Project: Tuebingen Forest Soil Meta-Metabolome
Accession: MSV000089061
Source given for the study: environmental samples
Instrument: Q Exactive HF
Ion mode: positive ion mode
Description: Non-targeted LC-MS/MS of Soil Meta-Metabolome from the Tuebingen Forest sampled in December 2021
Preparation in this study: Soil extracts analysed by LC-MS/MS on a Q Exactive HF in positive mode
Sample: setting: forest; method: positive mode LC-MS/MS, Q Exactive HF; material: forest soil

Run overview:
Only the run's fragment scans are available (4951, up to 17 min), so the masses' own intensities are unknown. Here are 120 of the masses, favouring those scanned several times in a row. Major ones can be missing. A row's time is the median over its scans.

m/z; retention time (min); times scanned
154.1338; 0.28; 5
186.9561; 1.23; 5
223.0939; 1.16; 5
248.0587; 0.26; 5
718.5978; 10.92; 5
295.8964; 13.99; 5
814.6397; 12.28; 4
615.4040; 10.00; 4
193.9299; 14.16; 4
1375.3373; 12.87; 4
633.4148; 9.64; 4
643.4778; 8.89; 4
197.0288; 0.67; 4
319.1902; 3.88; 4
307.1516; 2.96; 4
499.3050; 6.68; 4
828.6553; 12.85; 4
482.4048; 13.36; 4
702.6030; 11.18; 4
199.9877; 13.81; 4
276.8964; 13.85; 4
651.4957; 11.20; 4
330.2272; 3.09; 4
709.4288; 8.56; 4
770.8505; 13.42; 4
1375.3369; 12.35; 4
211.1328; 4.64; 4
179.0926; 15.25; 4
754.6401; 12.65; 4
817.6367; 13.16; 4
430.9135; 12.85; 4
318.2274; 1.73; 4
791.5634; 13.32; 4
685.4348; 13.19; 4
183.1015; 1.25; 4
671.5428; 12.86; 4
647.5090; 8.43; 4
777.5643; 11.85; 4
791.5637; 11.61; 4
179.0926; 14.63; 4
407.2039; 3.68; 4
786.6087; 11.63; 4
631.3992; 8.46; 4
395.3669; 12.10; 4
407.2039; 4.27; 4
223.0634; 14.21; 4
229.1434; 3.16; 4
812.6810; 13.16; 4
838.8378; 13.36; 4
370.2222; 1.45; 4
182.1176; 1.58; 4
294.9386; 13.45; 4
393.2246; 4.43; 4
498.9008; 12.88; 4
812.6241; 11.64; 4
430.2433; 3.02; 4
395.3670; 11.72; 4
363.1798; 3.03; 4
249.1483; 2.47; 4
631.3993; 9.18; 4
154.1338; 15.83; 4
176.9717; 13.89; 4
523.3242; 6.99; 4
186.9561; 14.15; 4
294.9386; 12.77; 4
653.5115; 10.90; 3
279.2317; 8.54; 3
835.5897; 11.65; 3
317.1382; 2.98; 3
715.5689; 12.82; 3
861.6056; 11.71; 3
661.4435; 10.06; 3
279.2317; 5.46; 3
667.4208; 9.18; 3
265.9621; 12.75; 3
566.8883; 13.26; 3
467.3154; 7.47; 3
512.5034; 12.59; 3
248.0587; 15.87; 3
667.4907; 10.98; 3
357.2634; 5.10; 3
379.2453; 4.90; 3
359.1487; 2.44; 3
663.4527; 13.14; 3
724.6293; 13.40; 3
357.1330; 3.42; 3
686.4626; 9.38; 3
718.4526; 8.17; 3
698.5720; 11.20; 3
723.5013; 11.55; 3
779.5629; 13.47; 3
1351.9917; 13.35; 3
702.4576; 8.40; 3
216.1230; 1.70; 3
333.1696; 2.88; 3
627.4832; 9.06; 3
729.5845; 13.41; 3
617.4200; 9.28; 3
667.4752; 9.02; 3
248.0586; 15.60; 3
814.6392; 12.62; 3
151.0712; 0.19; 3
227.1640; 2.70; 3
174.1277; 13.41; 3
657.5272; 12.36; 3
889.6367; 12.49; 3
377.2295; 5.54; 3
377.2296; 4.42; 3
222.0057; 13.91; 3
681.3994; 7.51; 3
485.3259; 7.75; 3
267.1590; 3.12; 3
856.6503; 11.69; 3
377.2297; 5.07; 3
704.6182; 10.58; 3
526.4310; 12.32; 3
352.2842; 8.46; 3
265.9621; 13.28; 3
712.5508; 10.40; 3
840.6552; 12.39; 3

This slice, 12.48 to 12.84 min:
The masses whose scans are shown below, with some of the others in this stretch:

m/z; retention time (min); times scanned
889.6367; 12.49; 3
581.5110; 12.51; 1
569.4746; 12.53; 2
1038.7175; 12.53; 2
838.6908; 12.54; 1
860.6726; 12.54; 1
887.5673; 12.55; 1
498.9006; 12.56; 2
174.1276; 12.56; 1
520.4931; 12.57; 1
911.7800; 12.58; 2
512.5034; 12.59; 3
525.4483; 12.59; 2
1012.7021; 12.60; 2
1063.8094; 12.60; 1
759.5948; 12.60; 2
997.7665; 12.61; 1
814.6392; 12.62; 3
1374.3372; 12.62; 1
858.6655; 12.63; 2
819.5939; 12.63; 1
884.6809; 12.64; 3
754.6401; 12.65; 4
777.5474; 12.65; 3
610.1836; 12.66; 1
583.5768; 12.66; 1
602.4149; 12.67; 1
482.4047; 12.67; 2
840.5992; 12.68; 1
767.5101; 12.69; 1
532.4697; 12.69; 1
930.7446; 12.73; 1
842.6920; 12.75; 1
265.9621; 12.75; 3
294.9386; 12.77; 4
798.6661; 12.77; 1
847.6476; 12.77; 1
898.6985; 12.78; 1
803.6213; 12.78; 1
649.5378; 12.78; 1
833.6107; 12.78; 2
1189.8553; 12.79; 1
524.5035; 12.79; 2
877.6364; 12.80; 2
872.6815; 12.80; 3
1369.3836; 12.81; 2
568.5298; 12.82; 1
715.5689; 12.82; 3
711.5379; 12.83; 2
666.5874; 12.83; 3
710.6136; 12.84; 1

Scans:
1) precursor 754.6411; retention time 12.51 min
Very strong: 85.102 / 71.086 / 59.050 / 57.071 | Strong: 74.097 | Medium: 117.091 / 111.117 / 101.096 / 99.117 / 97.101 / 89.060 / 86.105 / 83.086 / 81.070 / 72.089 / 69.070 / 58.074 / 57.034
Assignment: Best ion formula, uncertain: C41H88NO10+. Class: Organooxygen compounds.
Assigned peaks: m/z 57.034 C3H5O+; m/z 57.071 C4H9+; m/z 59.050 C3H7O+; m/z 69.070 C5H9+; m/z 71.086 C5H11+; m/z 81.070 C6H9+; m/z 83.086 C6H11+; m/z 85.102 C6H13+; m/z 97.101 C7H13+; m/z 99.117 C7H15+; m/z 101.096 C6H13O+; m/z 111.117 C8H15+; m/z 117.091 C6H13O2+

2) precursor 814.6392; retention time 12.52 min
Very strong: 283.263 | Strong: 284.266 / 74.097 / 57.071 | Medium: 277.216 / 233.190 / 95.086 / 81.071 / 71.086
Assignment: Best ion formula, uncertain: C46H88NO10+.
Assigned peaks: m/z 57.071 C4H9+; m/z 71.086 C5H11+; m/z 81.071 C6H9+; m/z 95.086 C7H11+; m/z 233.190 C16H25O+; m/z 277.216 C18H29O2+; m/z 283.263 C18H35O2+

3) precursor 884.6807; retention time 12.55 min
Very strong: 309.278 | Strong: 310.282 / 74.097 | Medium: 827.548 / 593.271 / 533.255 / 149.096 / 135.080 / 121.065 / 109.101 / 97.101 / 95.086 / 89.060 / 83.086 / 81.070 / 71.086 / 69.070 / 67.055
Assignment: Likely formula C50H90O11 ([M+NH4]+, ion C50H94NO11+).
Structure candidates for C50H90O11 [M+NH4]+, most likely first: CCCCCCCCC=CCCCCCCCC(=O)OCCOCCOCCOCCOCCOCCOCCOCCOCCOc1ccc(CCCCCCCC)cc1 (in silico) 0.20; none of these 0.80
Assigned peaks: m/z 67.055 C5H7+; m/z 69.070 C5H9+; m/z 71.086 C5H11+; m/z 81.070 C6H9+; m/z 83.086 C6H11+; m/z 95.086 C7H11+; m/z 97.101 C7H13+; m/z 109.101 C8H13+; m/z 121.065 C8H9O+; m/z 135.080 C9H11O+; m/z 309.278 C20H37O2+

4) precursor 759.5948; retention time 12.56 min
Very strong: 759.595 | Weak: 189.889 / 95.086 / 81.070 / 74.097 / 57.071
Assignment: Best ion formula, uncertain: C41H84NaO10+. Another ion of the same compound would help confirm this.

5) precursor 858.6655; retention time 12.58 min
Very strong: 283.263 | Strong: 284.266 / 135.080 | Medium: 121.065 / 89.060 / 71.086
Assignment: Likely CCCCCCCCCCCCCCCC(=O)OCCOCCOCCOCCOCCOCCOCCOCCOCCOc1ccc(CCCCCCCC)cc1 or a close isomer (C48H88O11, [M+NH4]+).
Assigned peaks: m/z 71.086 C5H11+; m/z 121.065 C8H9O+; m/z 135.080 C9H11O+; m/z 283.263 C18H35O2+

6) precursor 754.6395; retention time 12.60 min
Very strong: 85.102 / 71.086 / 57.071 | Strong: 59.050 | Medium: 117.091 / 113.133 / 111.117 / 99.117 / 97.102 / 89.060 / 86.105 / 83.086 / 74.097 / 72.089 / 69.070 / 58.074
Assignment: Likely formula C41H84O10 ([M+NH4]+, ion C41H88NO10+). Class: Organooxygen compounds.
Structure candidates for C41H84O10 [M+NH4]+, most likely first: CCCCCCCCCCCCCCOCC(C)OCC(C)OCC(C)OCC(C)OCC(C)OCC(C)OCC(C)OCC(C)OCC(C)O (in silico) 0.15; none of these 0.85
Assigned peaks: m/z 57.071 C4H9+; m/z 59.050 C3H7O+; m/z 69.070 C5H9+; m/z 71.086 C5H11+; m/z 83.086 C6H11+; m/z 85.102 C6H13+; m/z 97.102 C7H13+; m/z 99.117 C7H15+; m/z 111.117 C8H15+; m/z 113.133 C8H17+; m/z 117.091 C6H13O2+

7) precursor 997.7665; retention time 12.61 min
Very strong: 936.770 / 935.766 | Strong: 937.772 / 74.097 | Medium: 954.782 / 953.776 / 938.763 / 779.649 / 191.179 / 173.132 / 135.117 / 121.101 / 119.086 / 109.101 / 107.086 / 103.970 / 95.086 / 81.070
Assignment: By mass alone: 109.101 C8H13+, 107.086 C8H11+, 95.086 C7H11+, 81.070 C6H9+, 74.097 C4H12N+.

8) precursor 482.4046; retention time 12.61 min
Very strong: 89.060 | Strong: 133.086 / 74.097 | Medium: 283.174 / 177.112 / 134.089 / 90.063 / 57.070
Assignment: The ion is C25H56NO7+. Class: Organooxygen compounds.
Assigned peaks: m/z 57.070 C4H9+

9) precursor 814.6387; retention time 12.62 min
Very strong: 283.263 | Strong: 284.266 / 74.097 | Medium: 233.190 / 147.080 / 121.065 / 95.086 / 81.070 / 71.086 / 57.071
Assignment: Best ion formula, uncertain: C46H88NO10+.
Assigned peaks: m/z 57.071 C4H9+; m/z 71.086 C5H11+; m/z 81.070 C6H9+; m/z 95.086 C7H11+; m/z 121.065 C8H9O+; m/z 147.080 C10H11O+; m/z 233.190 C16H25O+; m/z 283.263 C18H35O2+

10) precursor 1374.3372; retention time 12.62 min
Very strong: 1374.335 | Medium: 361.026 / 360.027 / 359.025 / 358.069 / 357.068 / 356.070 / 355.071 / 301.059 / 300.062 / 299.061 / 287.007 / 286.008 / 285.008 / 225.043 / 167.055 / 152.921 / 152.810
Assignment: Unassigned.

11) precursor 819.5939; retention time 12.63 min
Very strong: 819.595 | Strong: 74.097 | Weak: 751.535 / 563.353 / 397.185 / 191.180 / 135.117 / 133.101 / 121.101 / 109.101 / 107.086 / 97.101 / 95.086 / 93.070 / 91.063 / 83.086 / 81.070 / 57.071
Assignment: Best ion formula, uncertain: C46H84NaO10+. Another ion of the same compound would help confirm this.

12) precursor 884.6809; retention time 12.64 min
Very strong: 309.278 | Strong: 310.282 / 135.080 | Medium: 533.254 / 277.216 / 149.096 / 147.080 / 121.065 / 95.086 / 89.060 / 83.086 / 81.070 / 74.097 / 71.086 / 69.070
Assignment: Likely formula C50H90O11 ([M+NH4]+, ion C50H94NO11+).
Structure candidates for C50H90O11 [M+NH4]+, most likely first: CCCCCCCCC=CCCCCCCCC(=O)OCCOCCOCCOCCOCCOCCOCCOCCOCCOc1ccc(CCCCCCCC)cc1 (in silico) 0.20; none of these 0.80
Assigned peaks: m/z 69.070 C5H9+; m/z 71.086 C5H11+; m/z 81.070 C6H9+; m/z 83.086 C6H11+; m/z 95.086 C7H11+; m/z 121.065 C8H9O+; m/z 135.080 C9H11O+; m/z 147.080 C10H11O+; m/z 277.216 C18H29O2+; m/z 309.278 C20H37O2+

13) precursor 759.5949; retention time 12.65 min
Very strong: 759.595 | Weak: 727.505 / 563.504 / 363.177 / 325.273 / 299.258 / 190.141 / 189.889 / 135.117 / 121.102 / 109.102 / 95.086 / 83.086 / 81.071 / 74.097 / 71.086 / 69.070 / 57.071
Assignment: Appears at about the same time as scan 6, and the two masses fit one molecule, C41H84O10, as [M+NH4]+ there and [M+Na]+ here. The ion is then C41H84NaO10+.
Assigned peaks: m/z 57.071 C4H9+; m/z 69.070 C5H9+; m/z 71.086 C5H11+; m/z 81.071 C6H9+; m/z 83.086 C6H11+; m/z 95.086 C7H11+; m/z 109.102 C8H13+; m/z 299.258 C18H35O3+; m/z 759.595 precursor

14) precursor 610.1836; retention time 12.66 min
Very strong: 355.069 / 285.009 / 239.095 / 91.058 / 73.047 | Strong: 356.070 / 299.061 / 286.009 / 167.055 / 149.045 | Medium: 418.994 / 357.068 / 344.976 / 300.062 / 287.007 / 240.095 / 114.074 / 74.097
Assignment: Reads as siloxane background ion.

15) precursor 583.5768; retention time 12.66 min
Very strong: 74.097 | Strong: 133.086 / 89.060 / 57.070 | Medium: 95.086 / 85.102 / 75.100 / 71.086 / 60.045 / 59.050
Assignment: By mass alone: 89.060 C4H9O2+, 85.102 C6H13+, 74.097 C4H12N+, 71.086 C5H11+. Often a marker: 89.060 (polyethylene glycol unit); isomers are possible.

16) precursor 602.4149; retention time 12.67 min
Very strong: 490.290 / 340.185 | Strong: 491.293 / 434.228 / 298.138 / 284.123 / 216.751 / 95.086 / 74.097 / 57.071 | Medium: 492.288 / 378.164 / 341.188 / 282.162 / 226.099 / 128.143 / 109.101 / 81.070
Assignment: By mass alone: 109.101 C8H13+, 95.086 C7H11+, 81.070 C6H9+, 74.097 C4H12N+.

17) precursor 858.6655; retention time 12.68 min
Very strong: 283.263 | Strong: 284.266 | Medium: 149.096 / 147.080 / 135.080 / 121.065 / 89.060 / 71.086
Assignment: Likely CCCCCCCCCCCCCCCC(=O)OCCOCCOCCOCCOCCOCCOCCOCCOCCOc1ccc(CCCCCCCC)cc1 or a close isomer (C48H88O11, [M+NH4]+).
Assigned peaks: m/z 71.086 C5H11+; m/z 121.065 C8H9O+; m/z 135.080 C9H11O+; m/z 147.080 C10H11O+; m/z 283.263 C18H35O2+

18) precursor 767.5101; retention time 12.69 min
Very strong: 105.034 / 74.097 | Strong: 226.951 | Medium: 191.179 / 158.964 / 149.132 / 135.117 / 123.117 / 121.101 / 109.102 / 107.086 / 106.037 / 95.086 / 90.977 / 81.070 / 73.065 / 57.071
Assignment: By mass alone: 109.102 C8H13+, 95.086 C7H11+, 81.070 C6H9+, 74.097 C4H12N+.

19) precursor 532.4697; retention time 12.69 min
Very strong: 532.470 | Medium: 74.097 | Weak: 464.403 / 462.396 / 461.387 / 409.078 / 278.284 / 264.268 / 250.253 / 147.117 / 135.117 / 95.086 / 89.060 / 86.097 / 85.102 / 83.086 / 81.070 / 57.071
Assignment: By mass alone: 95.086 C7H11+, 89.060 C4H9O2+, 86.097 C5H12N+, 81.070 C6H9+, 74.097 C4H12N+. Often a marker: 89.060 (polyethylene glycol unit), 86.097 (leucine or isoleucine immonium); isomers are possible.

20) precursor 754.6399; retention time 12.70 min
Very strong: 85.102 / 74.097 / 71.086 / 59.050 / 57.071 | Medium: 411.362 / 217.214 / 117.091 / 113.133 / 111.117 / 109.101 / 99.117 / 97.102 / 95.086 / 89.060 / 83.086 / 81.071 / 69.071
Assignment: Best ion formula, uncertain: C41H88NO10+. This scan alone may not settle the call.
Assigned peaks: m/z 57.071 C4H9+; m/z 59.050 C3H7O+; m/z 69.071 C5H9+; m/z 71.086 C5H11+; m/z 81.071 C6H9+; m/z 83.086 C6H11+; m/z 85.102 C6H13+; m/z 95.086 C7H11+; m/z 97.102 C7H13+; m/z 99.117 C7H15+; m/z 109.101 C8H13+; m/z 111.117 C8H15+; m/z 113.133 C8H17+; m/z 117.091 C6H13O2+; m/z 411.362 C29H47O+

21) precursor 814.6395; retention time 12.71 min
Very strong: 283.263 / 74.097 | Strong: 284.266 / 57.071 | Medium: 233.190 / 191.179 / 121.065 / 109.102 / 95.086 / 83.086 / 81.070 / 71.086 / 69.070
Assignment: Best ion formula, uncertain: C46H88NO10+.
Assigned peaks: m/z 57.071 C4H9+; m/z 69.070 C5H9+; m/z 71.086 C5H11+; m/z 81.070 C6H9+; m/z 83.086 C6H11+; m/z 95.086 C7H11+; m/z 109.102 C8H13+; m/z 121.065 C8H9O+; m/z 191.179 C14H23+; m/z 233.190 C16H25O+; m/z 283.263 C18H35O2+

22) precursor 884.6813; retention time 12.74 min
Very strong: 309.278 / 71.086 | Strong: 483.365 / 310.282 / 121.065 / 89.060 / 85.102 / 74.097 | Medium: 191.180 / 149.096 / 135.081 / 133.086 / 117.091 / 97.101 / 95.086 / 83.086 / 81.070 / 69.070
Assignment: Best ion formula, uncertain: C50H94NO11+.
Assigned peaks: m/z 69.070 C5H9+; m/z 71.086 C5H11+; m/z 81.070 C6H9+; m/z 83.086 C6H11+; m/z 85.102 C6H13+; m/z 95.086 C7H11+; m/z 97.101 C7H13+; m/z 117.091 C6H13O2+; m/z 121.065 C8H9O+; m/z 135.081 C9H11O+; m/z 191.180 C14H23+; m/z 309.278 C20H37O2+

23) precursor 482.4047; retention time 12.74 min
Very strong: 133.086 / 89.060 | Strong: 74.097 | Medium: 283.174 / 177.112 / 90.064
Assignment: Likely formula C25H52O7 ([M+NH4]+, ion C25H56NO7+). Class: Organooxygen compounds.
Structure candidates for C25H52O7 [M+NH4]+, most likely first: CCCCCCCCCCCCCOCCOCCOCCOCCOCCOCCO 0.21; CCCCCCCCCCCC(C)OCCOCCOCCOCCOCCOCCO (in silico) 0.12; CC(C)CCCCCCCCCCOCCOCCOCCOCCOCCOCCO 0.03; none of these 0.64

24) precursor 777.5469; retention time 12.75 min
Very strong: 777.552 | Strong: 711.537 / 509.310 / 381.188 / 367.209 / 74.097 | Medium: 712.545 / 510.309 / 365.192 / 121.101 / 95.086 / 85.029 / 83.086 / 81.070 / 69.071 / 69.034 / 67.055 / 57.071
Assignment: By mass alone: 95.086 C7H11+, 85.029 C4H5O2+, 83.086 C6H11+, 81.070 C6H9+, 69.034 C4H5O+.

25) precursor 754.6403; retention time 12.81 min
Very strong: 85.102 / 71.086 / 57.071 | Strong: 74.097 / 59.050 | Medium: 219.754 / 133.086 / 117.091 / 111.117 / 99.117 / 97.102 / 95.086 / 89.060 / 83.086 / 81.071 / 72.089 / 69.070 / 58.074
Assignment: Best ion formula, uncertain: C41H88NO10+. Class: Organooxygen compounds.
Assigned peaks: m/z 57.071 C4H9+; m/z 59.050 C3H7O+; m/z 69.070 C5H9+; m/z 71.086 C5H11+; m/z 81.071 C6H9+; m/z 83.086 C6H11+; m/z 85.102 C6H13+; m/z 95.086 C7H11+; m/z 97.102 C7H13+; m/z 99.117 C7H15+; m/z 111.117 C8H15+; m/z 117.091 C6H13O2+

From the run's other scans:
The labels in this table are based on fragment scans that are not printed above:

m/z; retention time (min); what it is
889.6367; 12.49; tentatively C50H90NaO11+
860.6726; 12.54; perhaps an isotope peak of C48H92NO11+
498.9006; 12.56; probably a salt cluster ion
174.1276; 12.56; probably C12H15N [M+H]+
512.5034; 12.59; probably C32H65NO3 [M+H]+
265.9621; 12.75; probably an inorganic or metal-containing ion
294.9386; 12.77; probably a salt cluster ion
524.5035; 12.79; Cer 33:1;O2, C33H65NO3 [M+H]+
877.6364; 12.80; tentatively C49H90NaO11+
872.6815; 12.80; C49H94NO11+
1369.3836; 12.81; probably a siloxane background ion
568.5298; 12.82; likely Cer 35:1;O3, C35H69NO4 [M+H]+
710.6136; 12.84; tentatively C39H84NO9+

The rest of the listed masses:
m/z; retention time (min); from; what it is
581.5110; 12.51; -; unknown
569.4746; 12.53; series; probably an ethoxylated polymer, one of a series with steps of C2H4O
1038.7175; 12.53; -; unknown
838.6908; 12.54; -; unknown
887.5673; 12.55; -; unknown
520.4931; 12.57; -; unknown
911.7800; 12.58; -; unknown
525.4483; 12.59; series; probably an ethoxylated polymer, one of a series with steps of C2H4O
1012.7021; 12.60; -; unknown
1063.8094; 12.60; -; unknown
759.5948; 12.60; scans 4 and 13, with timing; probably [M+Na]+ of the molecule that gives 754.6401 (C41H84O10)
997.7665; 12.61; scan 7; unknown
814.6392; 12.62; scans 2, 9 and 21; tentatively C46H88NO10+
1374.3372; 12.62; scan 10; unknown
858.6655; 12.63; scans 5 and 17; likely CCCCCCCCCCCCCCCC(=O)OCCOCCOCCOCCOCCOCCOCCOCCOCCOc1ccc(CCCCCCCC)cc1 or an isomer, C48H88O11 [M+NH4]+, usually a lab contaminant
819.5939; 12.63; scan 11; tentatively C46H84NaO10+
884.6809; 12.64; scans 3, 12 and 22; probably C50H90O11 [M+NH4]+
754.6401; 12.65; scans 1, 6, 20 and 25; probably C41H84O10 [M+NH4]+
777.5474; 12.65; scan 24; unknown
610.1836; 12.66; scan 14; probably a siloxane background ion
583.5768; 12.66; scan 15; unknown
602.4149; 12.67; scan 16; unknown
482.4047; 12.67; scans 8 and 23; probably C25H52O7 [M+NH4]+
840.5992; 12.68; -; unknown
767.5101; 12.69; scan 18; unknown
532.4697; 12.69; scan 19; unknown
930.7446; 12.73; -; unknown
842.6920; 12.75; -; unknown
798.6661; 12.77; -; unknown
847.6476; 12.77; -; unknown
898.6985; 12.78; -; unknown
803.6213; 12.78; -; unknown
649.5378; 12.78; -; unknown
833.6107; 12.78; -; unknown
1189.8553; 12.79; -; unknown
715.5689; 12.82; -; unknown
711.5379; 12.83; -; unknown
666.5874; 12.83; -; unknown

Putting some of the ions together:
- At 12.65 min, 2 masses probably come from one molecule, C41H84O10: 754.6401 [M+NH4]+ and 759.5948 [M+Na]+.